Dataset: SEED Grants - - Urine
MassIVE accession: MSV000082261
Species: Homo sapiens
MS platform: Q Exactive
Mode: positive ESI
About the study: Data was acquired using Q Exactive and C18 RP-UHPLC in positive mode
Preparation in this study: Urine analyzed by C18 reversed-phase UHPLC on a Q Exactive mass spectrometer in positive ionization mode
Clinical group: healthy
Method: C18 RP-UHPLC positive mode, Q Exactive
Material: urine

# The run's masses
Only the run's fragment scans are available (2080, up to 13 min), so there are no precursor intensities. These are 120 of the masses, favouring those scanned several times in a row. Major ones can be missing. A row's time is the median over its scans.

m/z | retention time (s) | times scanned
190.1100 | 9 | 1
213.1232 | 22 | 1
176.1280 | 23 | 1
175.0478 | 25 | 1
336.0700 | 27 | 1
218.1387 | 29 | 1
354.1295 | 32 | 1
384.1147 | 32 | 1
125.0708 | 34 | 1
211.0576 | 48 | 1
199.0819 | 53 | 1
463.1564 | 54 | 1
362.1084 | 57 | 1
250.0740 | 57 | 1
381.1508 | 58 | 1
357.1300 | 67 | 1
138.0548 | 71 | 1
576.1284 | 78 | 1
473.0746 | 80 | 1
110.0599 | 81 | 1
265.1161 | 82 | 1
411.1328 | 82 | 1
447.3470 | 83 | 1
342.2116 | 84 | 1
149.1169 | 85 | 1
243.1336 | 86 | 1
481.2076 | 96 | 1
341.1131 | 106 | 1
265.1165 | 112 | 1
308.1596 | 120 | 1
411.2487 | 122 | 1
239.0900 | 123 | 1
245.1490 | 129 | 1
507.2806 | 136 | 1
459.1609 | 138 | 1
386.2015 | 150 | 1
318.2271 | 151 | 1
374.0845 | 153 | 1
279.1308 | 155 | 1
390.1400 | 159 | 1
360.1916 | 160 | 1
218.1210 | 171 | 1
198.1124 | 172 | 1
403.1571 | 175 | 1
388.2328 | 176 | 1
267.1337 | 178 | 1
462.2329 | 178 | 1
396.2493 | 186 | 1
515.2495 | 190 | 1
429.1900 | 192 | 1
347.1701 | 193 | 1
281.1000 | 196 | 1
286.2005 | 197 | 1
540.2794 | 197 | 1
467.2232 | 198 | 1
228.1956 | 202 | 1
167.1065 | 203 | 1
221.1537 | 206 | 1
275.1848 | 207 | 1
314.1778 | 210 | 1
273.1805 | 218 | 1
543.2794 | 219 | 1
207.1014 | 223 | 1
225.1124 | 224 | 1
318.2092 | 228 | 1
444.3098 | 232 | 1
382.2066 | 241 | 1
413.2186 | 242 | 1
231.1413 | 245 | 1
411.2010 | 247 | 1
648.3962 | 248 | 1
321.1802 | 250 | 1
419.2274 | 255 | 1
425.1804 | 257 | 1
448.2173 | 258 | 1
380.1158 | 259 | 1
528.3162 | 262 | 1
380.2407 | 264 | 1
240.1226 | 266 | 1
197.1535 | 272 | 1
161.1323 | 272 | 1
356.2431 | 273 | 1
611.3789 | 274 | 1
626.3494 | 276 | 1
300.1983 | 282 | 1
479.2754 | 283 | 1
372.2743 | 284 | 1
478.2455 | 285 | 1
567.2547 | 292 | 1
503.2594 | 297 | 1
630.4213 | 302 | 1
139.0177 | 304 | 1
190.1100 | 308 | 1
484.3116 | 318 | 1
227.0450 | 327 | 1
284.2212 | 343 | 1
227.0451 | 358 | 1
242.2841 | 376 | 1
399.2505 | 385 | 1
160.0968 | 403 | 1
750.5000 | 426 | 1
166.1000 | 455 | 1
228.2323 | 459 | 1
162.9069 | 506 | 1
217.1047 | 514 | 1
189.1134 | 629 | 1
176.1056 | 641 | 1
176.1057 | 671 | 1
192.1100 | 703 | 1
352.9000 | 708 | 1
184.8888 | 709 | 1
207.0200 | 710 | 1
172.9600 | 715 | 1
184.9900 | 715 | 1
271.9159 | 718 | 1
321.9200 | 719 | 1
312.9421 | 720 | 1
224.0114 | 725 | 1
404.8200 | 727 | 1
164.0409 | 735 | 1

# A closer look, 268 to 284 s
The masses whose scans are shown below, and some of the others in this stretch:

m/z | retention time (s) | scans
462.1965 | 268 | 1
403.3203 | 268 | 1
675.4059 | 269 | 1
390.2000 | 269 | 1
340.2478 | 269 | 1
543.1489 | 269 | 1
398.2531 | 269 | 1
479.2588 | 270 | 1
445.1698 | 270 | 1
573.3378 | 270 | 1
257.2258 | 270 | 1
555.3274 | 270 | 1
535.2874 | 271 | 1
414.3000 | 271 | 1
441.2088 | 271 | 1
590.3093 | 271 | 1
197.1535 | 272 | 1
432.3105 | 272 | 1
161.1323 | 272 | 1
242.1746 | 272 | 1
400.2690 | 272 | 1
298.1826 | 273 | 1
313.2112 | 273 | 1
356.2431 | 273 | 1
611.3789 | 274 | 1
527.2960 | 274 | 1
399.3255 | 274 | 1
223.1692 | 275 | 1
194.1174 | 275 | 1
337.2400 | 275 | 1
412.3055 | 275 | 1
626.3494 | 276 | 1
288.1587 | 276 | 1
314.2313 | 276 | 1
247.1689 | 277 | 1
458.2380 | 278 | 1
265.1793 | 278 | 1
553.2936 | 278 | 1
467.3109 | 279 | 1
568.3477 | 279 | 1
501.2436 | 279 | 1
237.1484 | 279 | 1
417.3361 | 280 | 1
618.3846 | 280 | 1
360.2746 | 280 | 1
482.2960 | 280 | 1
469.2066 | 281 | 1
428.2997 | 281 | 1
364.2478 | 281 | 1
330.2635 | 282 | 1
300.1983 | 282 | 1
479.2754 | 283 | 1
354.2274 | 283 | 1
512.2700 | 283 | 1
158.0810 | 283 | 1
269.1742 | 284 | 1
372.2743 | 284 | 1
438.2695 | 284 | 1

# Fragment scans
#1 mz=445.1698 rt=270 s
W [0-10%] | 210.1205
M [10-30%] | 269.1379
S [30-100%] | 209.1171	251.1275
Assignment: C20H29O11+; most likely C20H28O11 as [M+H]+. No structure assigned.
Peaks:
269.1379 C14H21O5+ (C6H8O6 lost)
251.1275 C14H19O4+ (C6H10O7 lost)
209.1171 C12H17O3+
Structure candidates for C20H28O11 [M+H]+, most likely first:
CCCCCc1oc(CCC(=O)OC2OC(C(=O)O)C(O)C(O)C2O)c(C(=O)O)c1C (in silico) 11%
not listed 89%

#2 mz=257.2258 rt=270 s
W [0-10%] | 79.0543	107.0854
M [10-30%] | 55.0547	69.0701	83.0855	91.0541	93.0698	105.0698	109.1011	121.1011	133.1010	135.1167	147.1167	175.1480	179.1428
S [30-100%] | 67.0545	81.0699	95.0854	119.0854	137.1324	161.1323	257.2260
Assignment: Ion formula C19H29+; adduct and structure open.
Peaks:
257.2260 C19H29+ (precursor)
175.1480 C13H19+ (C6H10 lost)
161.1323 C12H17+ (C7H12 lost)
147.1167 C11H15+ (C8H14 lost)
137.1324 C10H17+ (C9H12 lost)
135.1167 C10H15+ (C9H14 lost)
133.1010 C10H13+ (C9H16 lost)
121.1011 C9H13+ (C10H16 lost)
119.0854 C9H11+ (C10H18 lost)
109.1011 C8H13+ (C11H16 lost)
107.0854 C8H11+ (C11H18 lost)
105.0698 C8H9+ (C11H20 lost)
95.0854 C7H11+ (C12H18 lost)
93.0698 C7H9+ (C12H20 lost)
91.0541 C7H7+ (C12H22 lost)
83.0855 C6H11+ (C13H18 lost)
81.0699 C6H9+ (C13H20 lost)
79.0543 C6H7+ (C13H22 lost)
69.0701 C5H9+ (C14H20 lost)
67.0545 C5H7+ (C14H22 lost)
55.0547 C4H7+

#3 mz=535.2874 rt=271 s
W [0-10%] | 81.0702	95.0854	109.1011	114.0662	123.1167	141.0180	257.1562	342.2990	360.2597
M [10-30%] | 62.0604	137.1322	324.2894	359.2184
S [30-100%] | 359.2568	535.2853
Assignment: C27H44NaO9+; most likely C27H44O9 as [M+Na]+. No structure assigned.
Peaks:
535.2853 C27H44NaO9+ (precursor)
359.2568 C21H36NaO3+ (C6H8O6 lost)
359.2184 C20H32NaO4+ (C7H12O5 lost)
141.0180 C6H5O4+
137.1322 C10H17+
123.1167 C9H15+
109.1011 C8H13+
95.0854 C7H11+
81.0702 C6H9+

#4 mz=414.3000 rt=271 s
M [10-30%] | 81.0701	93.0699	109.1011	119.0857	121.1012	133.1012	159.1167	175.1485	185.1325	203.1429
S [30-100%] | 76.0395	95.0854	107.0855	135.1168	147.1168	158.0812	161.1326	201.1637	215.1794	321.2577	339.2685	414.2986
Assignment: Ion formula C26H40NO3+; adduct and structure open. Likely class: Steroids and steroid derivatives.
Peaks:
414.2986 C26H40NO3+ (precursor)
339.2685 C24H35O+ (C2H5NO2 lost)
321.2577 C24H33+ (C2H7NO3 lost)
215.1794 C16H23+ (C10H17NO3 lost)
203.1429 C14H19O+
201.1637 C15H21+
185.1325 C14H17+
175.1485 C13H19+
161.1326 C12H17+
159.1167 C12H15+
158.0812 C7H12NO3+
147.1168 C11H15+
135.1168 C10H15+
133.1012 C10H13+
121.1012 C9H13+
119.0857 C9H11+
109.1011 C8H13+
107.0855 C8H11+
95.0854 C7H11+
93.0699 C7H9+
81.0701 C6H9+
76.0395 C2H6NO2+

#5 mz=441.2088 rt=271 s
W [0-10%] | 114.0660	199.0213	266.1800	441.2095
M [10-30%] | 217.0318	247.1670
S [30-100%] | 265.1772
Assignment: C20H34NaO9+; most likely C20H34O9 as [M+Na]+. No structure assigned.
Peaks:
441.2095 C20H34NaO9+ (precursor)
265.1772 C14H26NaO3+ (C6H8O6 lost)
247.1670 C14H24NaO2+ (C6H10O7 lost)
217.0318 C6H10NaO7+
199.0213 C6H8NaO6+

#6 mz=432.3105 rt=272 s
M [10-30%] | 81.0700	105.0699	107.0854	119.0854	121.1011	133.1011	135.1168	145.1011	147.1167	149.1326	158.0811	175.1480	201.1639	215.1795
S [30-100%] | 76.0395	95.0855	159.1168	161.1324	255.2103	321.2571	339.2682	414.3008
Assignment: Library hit: Glycoursodeoxycholic acid; C26H43NO5; [M+H-H2O]+; CC(CCC(=O)NCC(=O)O)C1CCC2C3C(O)CC4CC(O)CCC4(C)C3CCC12C. Class: Steroids and steroid derivatives.
Peaks:
414.3008 C26H40NO3+ (H2O lost)
339.2682 C24H35O+ (C2H7NO3 lost)
321.2571 C24H33+
215.1795 C16H23+
201.1639 C15H21+
175.1480 C13H19+
161.1324 C12H17+
159.1168 C12H15+
158.0811 C7H12NO3+ (piece *C(C)CCC(=O)NCC(=O)O)
149.1326 C11H17+
147.1167 C11H15+
145.1011 C11H13+
135.1168 C10H15+
133.1011 C10H13+
121.1011 C9H13+
119.0854 C9H11+
107.0854 C8H11+
105.0699 C8H9+
95.0855 C7H11+
81.0700 C6H9+
76.0395 C2H6NO2+

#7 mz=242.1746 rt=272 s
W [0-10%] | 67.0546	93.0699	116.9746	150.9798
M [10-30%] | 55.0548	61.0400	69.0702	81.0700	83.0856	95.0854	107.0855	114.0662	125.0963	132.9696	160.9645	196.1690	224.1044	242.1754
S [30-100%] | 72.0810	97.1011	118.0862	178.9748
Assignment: Ion formula C13H24NO3+; adduct and structure open. Likely class: Carboxylic acids and derivatives.
Peaks:
242.1754 C13H24NO3+ (precursor)
196.1690 C12H22NO+ (CH2O2 lost)
125.0963 C8H13O+ (C5H11NO2 lost)
118.0862 C5H12NO2+ (C8H12O lost)
107.0855 C8H11+ (C5H13NO3 lost)
97.1011 C7H13+ (C6H11NO3 lost)
95.0854 C7H11+ (C6H13NO3 lost)
93.0699 C7H9+ (C6H15NO3 lost)
83.0856 C6H11+ (C7H13NO3 lost)
81.0700 C6H9+ (C7H15NO3 lost)
72.0810 C4H10N+ (C9H14O3 lost)
69.0702 C5H9+ (C8H15NO3 lost)
67.0546 C5H7+ (C8H17NO3 lost)
55.0548 C4H7+ (C9H17NO3 lost)

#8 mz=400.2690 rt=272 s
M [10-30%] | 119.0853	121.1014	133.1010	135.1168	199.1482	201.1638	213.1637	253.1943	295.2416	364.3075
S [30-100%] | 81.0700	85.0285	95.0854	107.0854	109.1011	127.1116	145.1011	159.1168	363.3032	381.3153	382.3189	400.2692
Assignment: acylcarnitine; CAR 14:2;O2; C21H37NO6; [M+H]+.
Peaks:
400.2692 C21H38NO6+ (precursor)
253.1943 C19H25+
213.1637 C16H21+
201.1638 C15H21+
199.1482 C15H19+
159.1168 C12H15+
145.1011 C11H13+
135.1168 C10H15+
133.1010 C10H13+
127.1116 C8H15O+
121.1014 C9H13+
119.0853 C9H11+
109.1011 C8H13+
107.0854 C8H11+
95.0854 C7H11+
85.0285 C4H5O2+
81.0700 C6H9+

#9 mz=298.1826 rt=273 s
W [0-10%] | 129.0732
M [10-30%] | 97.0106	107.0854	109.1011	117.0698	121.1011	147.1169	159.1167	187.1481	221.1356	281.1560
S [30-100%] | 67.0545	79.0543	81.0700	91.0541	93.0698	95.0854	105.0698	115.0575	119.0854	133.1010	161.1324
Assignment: Level 4: C16H28NO2S+.
Peaks:
281.1560 C16H25O2S+ (NH3 lost)
187.1481 C14H19+
161.1324 C12H17+ (C4H11NO2S lost)
159.1167 C12H15+
147.1169 C11H15+ (C5H13NO2S lost)
133.1010 C10H13+ (C6H15NO2S lost)
129.0732 C7H13S+ (C9H15NO2 lost)
121.1011 C9H13+ (C7H15NO2S lost)
119.0854 C9H11+ (C7H17NO2S lost)
117.0698 C9H9+
115.0575 C6H11S+ (C10H17NO2 lost)
109.1011 C8H13+ (C8H15NO2S lost)
107.0854 C8H11+ (C8H17NO2S lost)
105.0698 C8H9+ (C8H19NO2S lost)
97.0106 C5H5S+
95.0854 C7H11+
93.0698 C7H9+
91.0541 C7H7+
81.0700 C6H9+
79.0543 C6H7+
67.0545 C5H7+

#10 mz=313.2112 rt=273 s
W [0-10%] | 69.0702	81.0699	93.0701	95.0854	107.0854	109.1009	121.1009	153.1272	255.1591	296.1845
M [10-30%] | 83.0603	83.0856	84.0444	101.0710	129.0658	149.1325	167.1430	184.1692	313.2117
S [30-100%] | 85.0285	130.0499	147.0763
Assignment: Ion formula C16H29N2O4+; adduct and structure open. Likely class: Carboxylic acids and derivatives.
Peaks:
313.2117 C16H29N2O4+ (precursor)
296.1845 C16H26NO4+ (NH3 lost)
255.1591 C14H23O4+ (C2H6N2 lost)
184.1692 C11H22NO+ (C5H7NO3 lost)
167.1430 C11H19O+ (C5H10N2O3 lost)
153.1272 C10H17O+ (C6H12N2O3 lost)
149.1325 C11H17+ (C5H12N2O4 lost)
147.0763 C5H11N2O3+ (C11H18O lost)
130.0499 C5H8NO3+ (C11H21NO lost)
129.0658 C5H9N2O2+ (C11H20O2 lost)
121.1009 C9H13+ (C7H16N2O4 lost)
109.1009 C8H13+
107.0854 C8H11+
101.0710 C4H9N2O+
95.0854 C7H11+
93.0701 C7H9+
85.0285 C4H5O2+
84.0444 C4H6NO+
83.0856 C6H11+
83.0603 C4H7N2+
81.0699 C6H9+
69.0702 C5H9+

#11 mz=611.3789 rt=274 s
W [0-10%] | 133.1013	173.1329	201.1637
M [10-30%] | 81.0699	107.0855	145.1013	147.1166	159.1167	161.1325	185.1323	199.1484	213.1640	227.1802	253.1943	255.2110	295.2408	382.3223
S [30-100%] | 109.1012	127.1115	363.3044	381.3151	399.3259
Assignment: Ion formula C33H55O10+; adduct and structure open. Likely class: Steroids and steroid derivatives.
Peaks:
399.3259 C27H43O2+
382.3223 C27H42O+•
381.3151 C27H41O+
295.2408 C22H31+
255.2110 C19H27+
253.1943 C19H25+
227.1802 C17H23+
213.1640 C16H21+
201.1637 C15H21+
199.1484 C15H19+
185.1323 C14H17+
173.1329 C13H17+
161.1325 C12H17+
159.1167 C12H15+
147.1166 C11H15+
145.1013 C11H13+
133.1013 C10H13+
127.1115 C8H15O+
109.1012 C8H13+
107.0855 C8H11+
81.0699 C6H9+

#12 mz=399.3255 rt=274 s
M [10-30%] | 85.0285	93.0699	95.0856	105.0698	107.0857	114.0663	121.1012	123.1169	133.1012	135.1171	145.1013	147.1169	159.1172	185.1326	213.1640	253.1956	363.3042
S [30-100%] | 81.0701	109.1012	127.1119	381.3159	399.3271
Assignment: Ion formula C27H43O2+; adduct and structure open. Likely class: Steroids and steroid derivatives.
Peaks:
399.3271 C27H43O2+ (precursor)
381.3159 C27H41O+ (H2O lost)
363.3042 C27H39+ (2 H2O lost)
253.1956 C19H25+ (C8H18O2 lost)
213.1640 C16H21+ (C11H22O2 lost)
185.1326 C14H17+
159.1172 C12H15+
147.1169 C11H15+
145.1013 C11H13+
135.1171 C10H15+
133.1012 C10H13+
127.1119 C8H15O+
123.1169 C9H15+
121.1012 C9H13+
109.1012 C8H13+
107.0857 C8H11+
105.0698 C8H9+
95.0856 C7H11+
93.0699 C7H9+
85.0285 C4H5O2+
81.0701 C6H9+

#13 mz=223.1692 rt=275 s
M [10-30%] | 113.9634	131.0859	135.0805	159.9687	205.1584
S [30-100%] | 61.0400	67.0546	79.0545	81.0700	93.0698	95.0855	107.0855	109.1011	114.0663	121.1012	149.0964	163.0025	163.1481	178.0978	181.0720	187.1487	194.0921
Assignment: Ion formula C14H23O2+; adduct and structure open.
Peaks:
205.1584 C14H21O+ (H2O lost)
187.1487 C14H19+ (2 H2O lost)
163.1481 C12H19+ (C2H4O2 lost)
149.0964 C10H13O+ (C4H10O lost)
135.0805 C9H11O+ (C5H12O lost)
121.1012 C9H13+ (C5H10O2 lost)
109.1011 C8H13+ (C6H10O2 lost)
107.0855 C8H11+ (C6H12O2 lost)
95.0855 C7H11+ (C7H12O2 lost)
93.0698 C7H9+ (C7H14O2 lost)
81.0700 C6H9+ (C8H14O2 lost)
79.0545 C6H7+ (C8H16O2 lost)
67.0546 C5H7+ (C9H16O2 lost)

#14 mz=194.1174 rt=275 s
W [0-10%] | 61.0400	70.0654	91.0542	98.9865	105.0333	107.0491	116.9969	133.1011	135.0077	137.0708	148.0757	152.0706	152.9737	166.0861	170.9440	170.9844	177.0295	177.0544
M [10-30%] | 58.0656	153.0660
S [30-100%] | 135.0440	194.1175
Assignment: Ion formula C11H16NO2+; adduct and structure open.
Peaks:
194.1175 C11H16NO2+ (precursor)
166.0861 C9H12NO2+ (C2H4 lost)
152.0706 C8H10NO2+ (C3H6 lost)
148.0757 C9H10NO+ (C2H6O lost)
135.0440 C8H7O2+ (C3H9N lost)
133.1011 C10H13+ (CH3NO2 lost)
107.0491 C7H7O+ (C4H9NO lost)
105.0333 C7H5O+ (C4H11NO lost)
91.0542 C7H7+ (C4H9NO2 lost)
70.0654 C4H8N+ (C7H8O2 lost)
58.0656 C3H8N+ (C8H8O2 lost)

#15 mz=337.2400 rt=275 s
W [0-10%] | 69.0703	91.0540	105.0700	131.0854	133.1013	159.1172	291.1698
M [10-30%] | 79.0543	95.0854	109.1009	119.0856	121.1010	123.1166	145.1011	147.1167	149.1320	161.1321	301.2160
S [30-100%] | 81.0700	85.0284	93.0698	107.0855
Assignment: Candidate ion formulas, none certain: C17H37O4S+ 0.78. If right, neutral C17H36O4S, [M+H]+. If C17H37O4S+: assigned product ions: 161.1321 C12H17+, 159.1172 C12H15+, 149.1320 C11H17+, 147.1167 C11H15+, 145.1011 C11H13+, 133.1013 C10H13+, 131.0854 C10H11+, 123.1166 C9H15+, 121.1010 C9H13+, 119.0856 C9H11+, 109.1009 C8H13+, 107.0855 C8H11+, 105.0700 C8H9+, 95.0854 C7H11+, 93.0698 C7H9+, 91.0540 C7H7+, 85.0284 C4H5O2+, 81.0700 C6H9+, 79.0543 C6H7+, 69.0703 C5H9+. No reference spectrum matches.

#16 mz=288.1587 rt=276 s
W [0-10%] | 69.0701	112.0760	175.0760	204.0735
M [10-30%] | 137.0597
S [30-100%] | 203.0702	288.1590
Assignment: Ion formula C17H22NO3+; adduct and structure open. Likely class: Phenols.
Peaks:
288.1590 C17H22NO3+ (precursor)
203.0702 C12H11O3+ (C5H11N lost)
175.0760 C11H11O2+ (C6H11NO lost)
137.0597 C8H9O2+ (C9H13NO lost)
112.0760 C6H10NO+ (C11H12O2 lost)
69.0701 C5H9+

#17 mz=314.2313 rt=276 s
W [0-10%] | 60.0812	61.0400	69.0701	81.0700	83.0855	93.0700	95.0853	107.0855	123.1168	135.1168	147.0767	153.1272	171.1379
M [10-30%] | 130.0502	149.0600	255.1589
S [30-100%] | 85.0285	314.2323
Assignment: Level 3: CAR 10:1 | C17H31NO4 | [M+H]+.
Peaks:
314.2323 C17H32NO4+ (precursor)
255.1589 C14H23O4+ (C3H9N lost)
171.1379 C10H19O2+ (C7H13NO2 lost)
153.1272 C10H17O+ (C7H15NO3 lost)
149.0600 C9H9O2+
135.1168 C10H15+ (C7H17NO4 lost)
130.0502 C5H8NO3+ (C12H24O lost)
123.1168 C9H15+ (C8H17NO4 lost)
107.0855 C8H11+
95.0853 C7H11+
93.0700 C7H9+
85.0285 C4H5O2+
83.0855 C6H11+
81.0700 C6H9+
69.0701 C5H9+
60.0812 C3H10N+

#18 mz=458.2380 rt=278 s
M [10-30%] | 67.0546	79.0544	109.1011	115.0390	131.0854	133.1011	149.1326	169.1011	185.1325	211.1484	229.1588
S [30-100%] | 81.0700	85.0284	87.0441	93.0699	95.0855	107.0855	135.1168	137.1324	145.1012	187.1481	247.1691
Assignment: Ion formula probably C22H36NO9+.
Peaks:
247.1691 C16H23O2+
229.1588 C16H21O+
211.1484 C16H19+
187.1481 C14H19+
185.1325 C14H17+
169.1011 C13H13+
149.1326 C11H17+
145.1012 C11H13+
137.1324 C10H17+
135.1168 C10H15+
133.1011 C10H13+
131.0854 C10H11+
115.0390 C5H7O3+
109.1011 C8H13+
107.0855 C8H11+
95.0855 C7H11+
93.0699 C7H9+
87.0441 C4H7O2+
85.0284 C4H5O2+
81.0700 C6H9+
79.0544 C6H7+
67.0546 C5H7+

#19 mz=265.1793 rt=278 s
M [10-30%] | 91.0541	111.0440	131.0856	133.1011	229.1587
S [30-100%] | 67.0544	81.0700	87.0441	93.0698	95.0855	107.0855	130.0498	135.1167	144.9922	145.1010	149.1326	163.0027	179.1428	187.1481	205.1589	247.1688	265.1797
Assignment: Ion formula C16H25O3+; adduct and structure open.
Peaks:
265.1797 C16H25O3+ (precursor)
247.1688 C16H23O2+ (H2O lost)
229.1587 C16H21O+ (2 H2O lost)
205.1589 C14H21O+ (C2H4O2 lost)
187.1481 C14H19+ (C2H6O3 lost)
179.1428 C12H19O+ (C4H6O2 lost)
149.1326 C11H17+ (C5H8O3 lost)
145.1010 C11H13+ (C5H12O3 lost)
135.1167 C10H15+ (C6H10O3 lost)
133.1011 C10H13+ (C6H12O3 lost)
131.0856 C10H11+ (C6H14O3 lost)
111.0440 C6H7O2+ (C10H18O lost)
107.0855 C8H11+ (C8H14O3 lost)
95.0855 C7H11+ (C9H14O3 lost)
93.0698 C7H9+ (C9H16O3 lost)
91.0541 C7H7+ (C9H18O3 lost)
87.0441 C4H7O2+ (C12H18O lost)
81.0700 C6H9+ (C10H16O3 lost)
67.0544 C5H7+ (C11H18O3 lost)

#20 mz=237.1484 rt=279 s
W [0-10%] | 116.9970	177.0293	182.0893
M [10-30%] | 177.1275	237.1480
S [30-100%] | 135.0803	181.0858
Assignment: Ion formula C14H21O3+; adduct and structure open.
Peaks:
237.1480 C14H21O3+ (precursor)
181.0858 C10H13O3+ (C4H8 lost)
177.1275 C12H17O+ (C2H4O2 lost)
135.0803 C9H11O+ (C5H10O2 lost)

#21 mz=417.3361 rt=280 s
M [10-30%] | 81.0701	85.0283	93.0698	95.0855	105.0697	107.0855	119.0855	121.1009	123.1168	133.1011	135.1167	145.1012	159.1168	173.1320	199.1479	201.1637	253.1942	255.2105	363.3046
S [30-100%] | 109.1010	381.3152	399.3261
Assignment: Ion formula C27H45O3+; adduct and structure open. Likely class: Steroids and steroid derivatives.
Peaks:
399.3261 C27H43O2+ (H2O lost)
381.3152 C27H41O+ (2 H2O lost)
363.3046 C27H39+ (3 H2O lost)
255.2105 C19H27+ (C8H18O3 lost)
201.1637 C15H21+
199.1479 C15H19+
173.1320 C13H17+
159.1168 C12H15+
145.1012 C11H13+
135.1167 C10H15+
133.1011 C10H13+
123.1168 C9H15+
121.1009 C9H13+
119.0855 C9H11+
109.1010 C8H13+
107.0855 C8H11+
105.0697 C8H9+
95.0855 C7H11+
93.0698 C7H9+
85.0283 C4H5O2+
81.0701 C6H9+

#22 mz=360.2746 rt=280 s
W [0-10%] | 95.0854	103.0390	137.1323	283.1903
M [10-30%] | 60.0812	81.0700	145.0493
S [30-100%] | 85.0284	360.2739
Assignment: Level 3: CAR 12:0;O | C19H37NO5 | [M+H]+.
Peaks:
360.2739 C19H38NO5+ (precursor)
283.1903 C16H27O4+
145.0493 C6H9O4+
137.1323 C10H17+
103.0390 C4H7O3+
95.0854 C7H11+
85.0284 C4H5O2+
81.0700 C6H9+
60.0812 C3H10N+

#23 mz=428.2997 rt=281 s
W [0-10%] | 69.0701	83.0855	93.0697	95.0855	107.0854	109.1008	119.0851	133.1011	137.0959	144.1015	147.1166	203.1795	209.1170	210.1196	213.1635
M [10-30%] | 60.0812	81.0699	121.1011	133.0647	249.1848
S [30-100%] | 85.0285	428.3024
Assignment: Fragments are those of a acylcarnitine. Mass fits CAR 16:2;O2, C23H41NO6, as [M+H]+. Only the carbons, unsaturation and extra oxygens of the chain are known.
Peaks:
428.3024 C23H42NO6+ (precursor)
249.1848 C16H25O2+ (C7H17NO4 lost)
213.1635 C16H21+
209.1170 C12H17O3+
203.1795 C15H23+
147.1166 C11H15+
144.1015 C7H14NO2+
137.0959 C9H13O+
133.1011 C10H13+
133.0647 C9H9O+
121.1011 C9H13+
119.0851 C9H11+
109.1008 C8H13+
107.0854 C8H11+
95.0855 C7H11+
93.0697 C7H9+
85.0285 C4H5O2+
83.0855 C6H11+
81.0699 C6H9+
69.0701 C5H9+
60.0812 C3H10N+

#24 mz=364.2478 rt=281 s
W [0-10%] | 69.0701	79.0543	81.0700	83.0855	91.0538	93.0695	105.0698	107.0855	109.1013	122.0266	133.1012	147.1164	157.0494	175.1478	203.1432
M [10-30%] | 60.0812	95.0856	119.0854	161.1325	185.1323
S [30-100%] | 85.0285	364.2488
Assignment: Ion formula C21H34NO4+; adduct and structure open. Likely class: Fatty Acyls.
Peaks:
364.2488 C21H34NO4+ (precursor)
203.1432 C14H19O+ (C7H15NO3 lost)
185.1323 C14H17+ (C7H17NO4 lost)
175.1478 C13H19+ (C8H15NO4 lost)
161.1325 C12H17+
157.0494 C7H9O4+
147.1164 C11H15+
133.1012 C10H13+
119.0854 C9H11+
109.1013 C8H13+
107.0855 C8H11+
105.0698 C8H9+
95.0856 C7H11+
93.0695 C7H9+
91.0538 C7H7+
85.0285 C4H5O2+
83.0855 C6H11+
81.0700 C6H9+
79.0543 C6H7+
69.0701 C5H9+
60.0812 C3H10N+

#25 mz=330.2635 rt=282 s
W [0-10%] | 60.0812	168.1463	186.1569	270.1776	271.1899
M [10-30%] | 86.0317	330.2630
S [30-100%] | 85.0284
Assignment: [M+H]+ of CAR 11:0, C18H35NO4 (rule-based lipid annotation).
Peaks:
330.2630 C18H36NO4+ (precursor)
271.1899 C15H27O4+ (C3H9N lost)
85.0284 C4H5O2+
60.0812 C3H10N+

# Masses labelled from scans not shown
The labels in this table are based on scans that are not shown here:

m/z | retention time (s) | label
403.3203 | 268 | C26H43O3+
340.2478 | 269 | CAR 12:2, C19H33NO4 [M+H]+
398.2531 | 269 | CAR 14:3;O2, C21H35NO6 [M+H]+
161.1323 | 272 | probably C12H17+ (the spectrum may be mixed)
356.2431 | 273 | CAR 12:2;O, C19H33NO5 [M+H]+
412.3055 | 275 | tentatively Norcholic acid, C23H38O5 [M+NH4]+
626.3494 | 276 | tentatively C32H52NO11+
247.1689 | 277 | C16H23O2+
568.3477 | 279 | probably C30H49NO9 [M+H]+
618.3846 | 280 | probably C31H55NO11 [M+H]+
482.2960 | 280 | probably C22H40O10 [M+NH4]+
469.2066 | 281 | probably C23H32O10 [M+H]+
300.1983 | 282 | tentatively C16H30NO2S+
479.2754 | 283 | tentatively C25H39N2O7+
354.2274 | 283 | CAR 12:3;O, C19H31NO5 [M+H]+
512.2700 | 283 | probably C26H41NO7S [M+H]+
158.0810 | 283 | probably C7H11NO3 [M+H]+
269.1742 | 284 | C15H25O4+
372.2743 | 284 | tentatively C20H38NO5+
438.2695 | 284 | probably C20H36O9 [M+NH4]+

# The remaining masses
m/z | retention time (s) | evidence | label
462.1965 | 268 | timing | probably [M+NH4]+ of the molecule that gives 445.1698 (C20H28O11)
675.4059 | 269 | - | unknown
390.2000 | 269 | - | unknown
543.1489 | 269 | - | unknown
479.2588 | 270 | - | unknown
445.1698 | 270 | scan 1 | probably C20H28O11 [M+H]+
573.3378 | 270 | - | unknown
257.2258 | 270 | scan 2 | C19H29+
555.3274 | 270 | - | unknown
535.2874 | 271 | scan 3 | probably C27H44O9 [M+Na]+
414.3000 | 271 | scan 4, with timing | probably [M+H-2H2O]+ of the molecule that gives 432.3105 (putatively Glycoursodeoxycholic acid)
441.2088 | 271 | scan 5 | probably C20H34O9 [M+Na]+
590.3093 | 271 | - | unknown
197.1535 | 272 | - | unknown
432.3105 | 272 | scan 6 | putatively Glycoursodeoxycholic acid, C26H43NO5 [M+H-H2O]+
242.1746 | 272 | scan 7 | C13H24NO3+
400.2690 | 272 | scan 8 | CAR 14:2;O2, C21H37NO6 [M+H]+
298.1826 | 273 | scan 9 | C16H28NO2S+
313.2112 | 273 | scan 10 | C16H29N2O4+
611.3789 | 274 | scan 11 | C33H55O10+
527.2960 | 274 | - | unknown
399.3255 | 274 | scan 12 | C27H43O2+
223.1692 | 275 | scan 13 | C14H23O2+
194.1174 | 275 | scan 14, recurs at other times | C11H16NO2+ (perhaps background, or a peak's tail)
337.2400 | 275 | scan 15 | unknown
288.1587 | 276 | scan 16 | C17H22NO3+
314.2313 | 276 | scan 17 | CAR 10:1, C17H31NO4 [M+H]+
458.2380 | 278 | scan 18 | tentatively C22H36NO9+
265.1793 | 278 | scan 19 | C16H25O3+
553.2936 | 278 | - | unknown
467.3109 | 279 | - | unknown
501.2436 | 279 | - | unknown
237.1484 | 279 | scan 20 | C14H21O3+
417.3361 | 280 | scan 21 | C27H45O3+
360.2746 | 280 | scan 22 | CAR 12:0;O, C19H37NO5 [M+H]+
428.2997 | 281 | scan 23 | CAR 16:2;O2, C23H41NO6 [M+H]+
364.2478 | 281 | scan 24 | C21H34NO4+
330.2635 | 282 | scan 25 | CAR 11:0, C18H35NO4 [M+H]+

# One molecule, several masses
- At 270 s, 2 masses probably come from one molecule, C20H28O11: 445.1698 [M+H]+ and 462.1965 [M+NH4]+.
- At 272 s, 2 masses probably come from one molecule, putatively Glycoursodeoxycholic acid (C26H43NO5): 432.3105 [M+H-H2O]+ and 414.3000 [M+H-2H2O]+.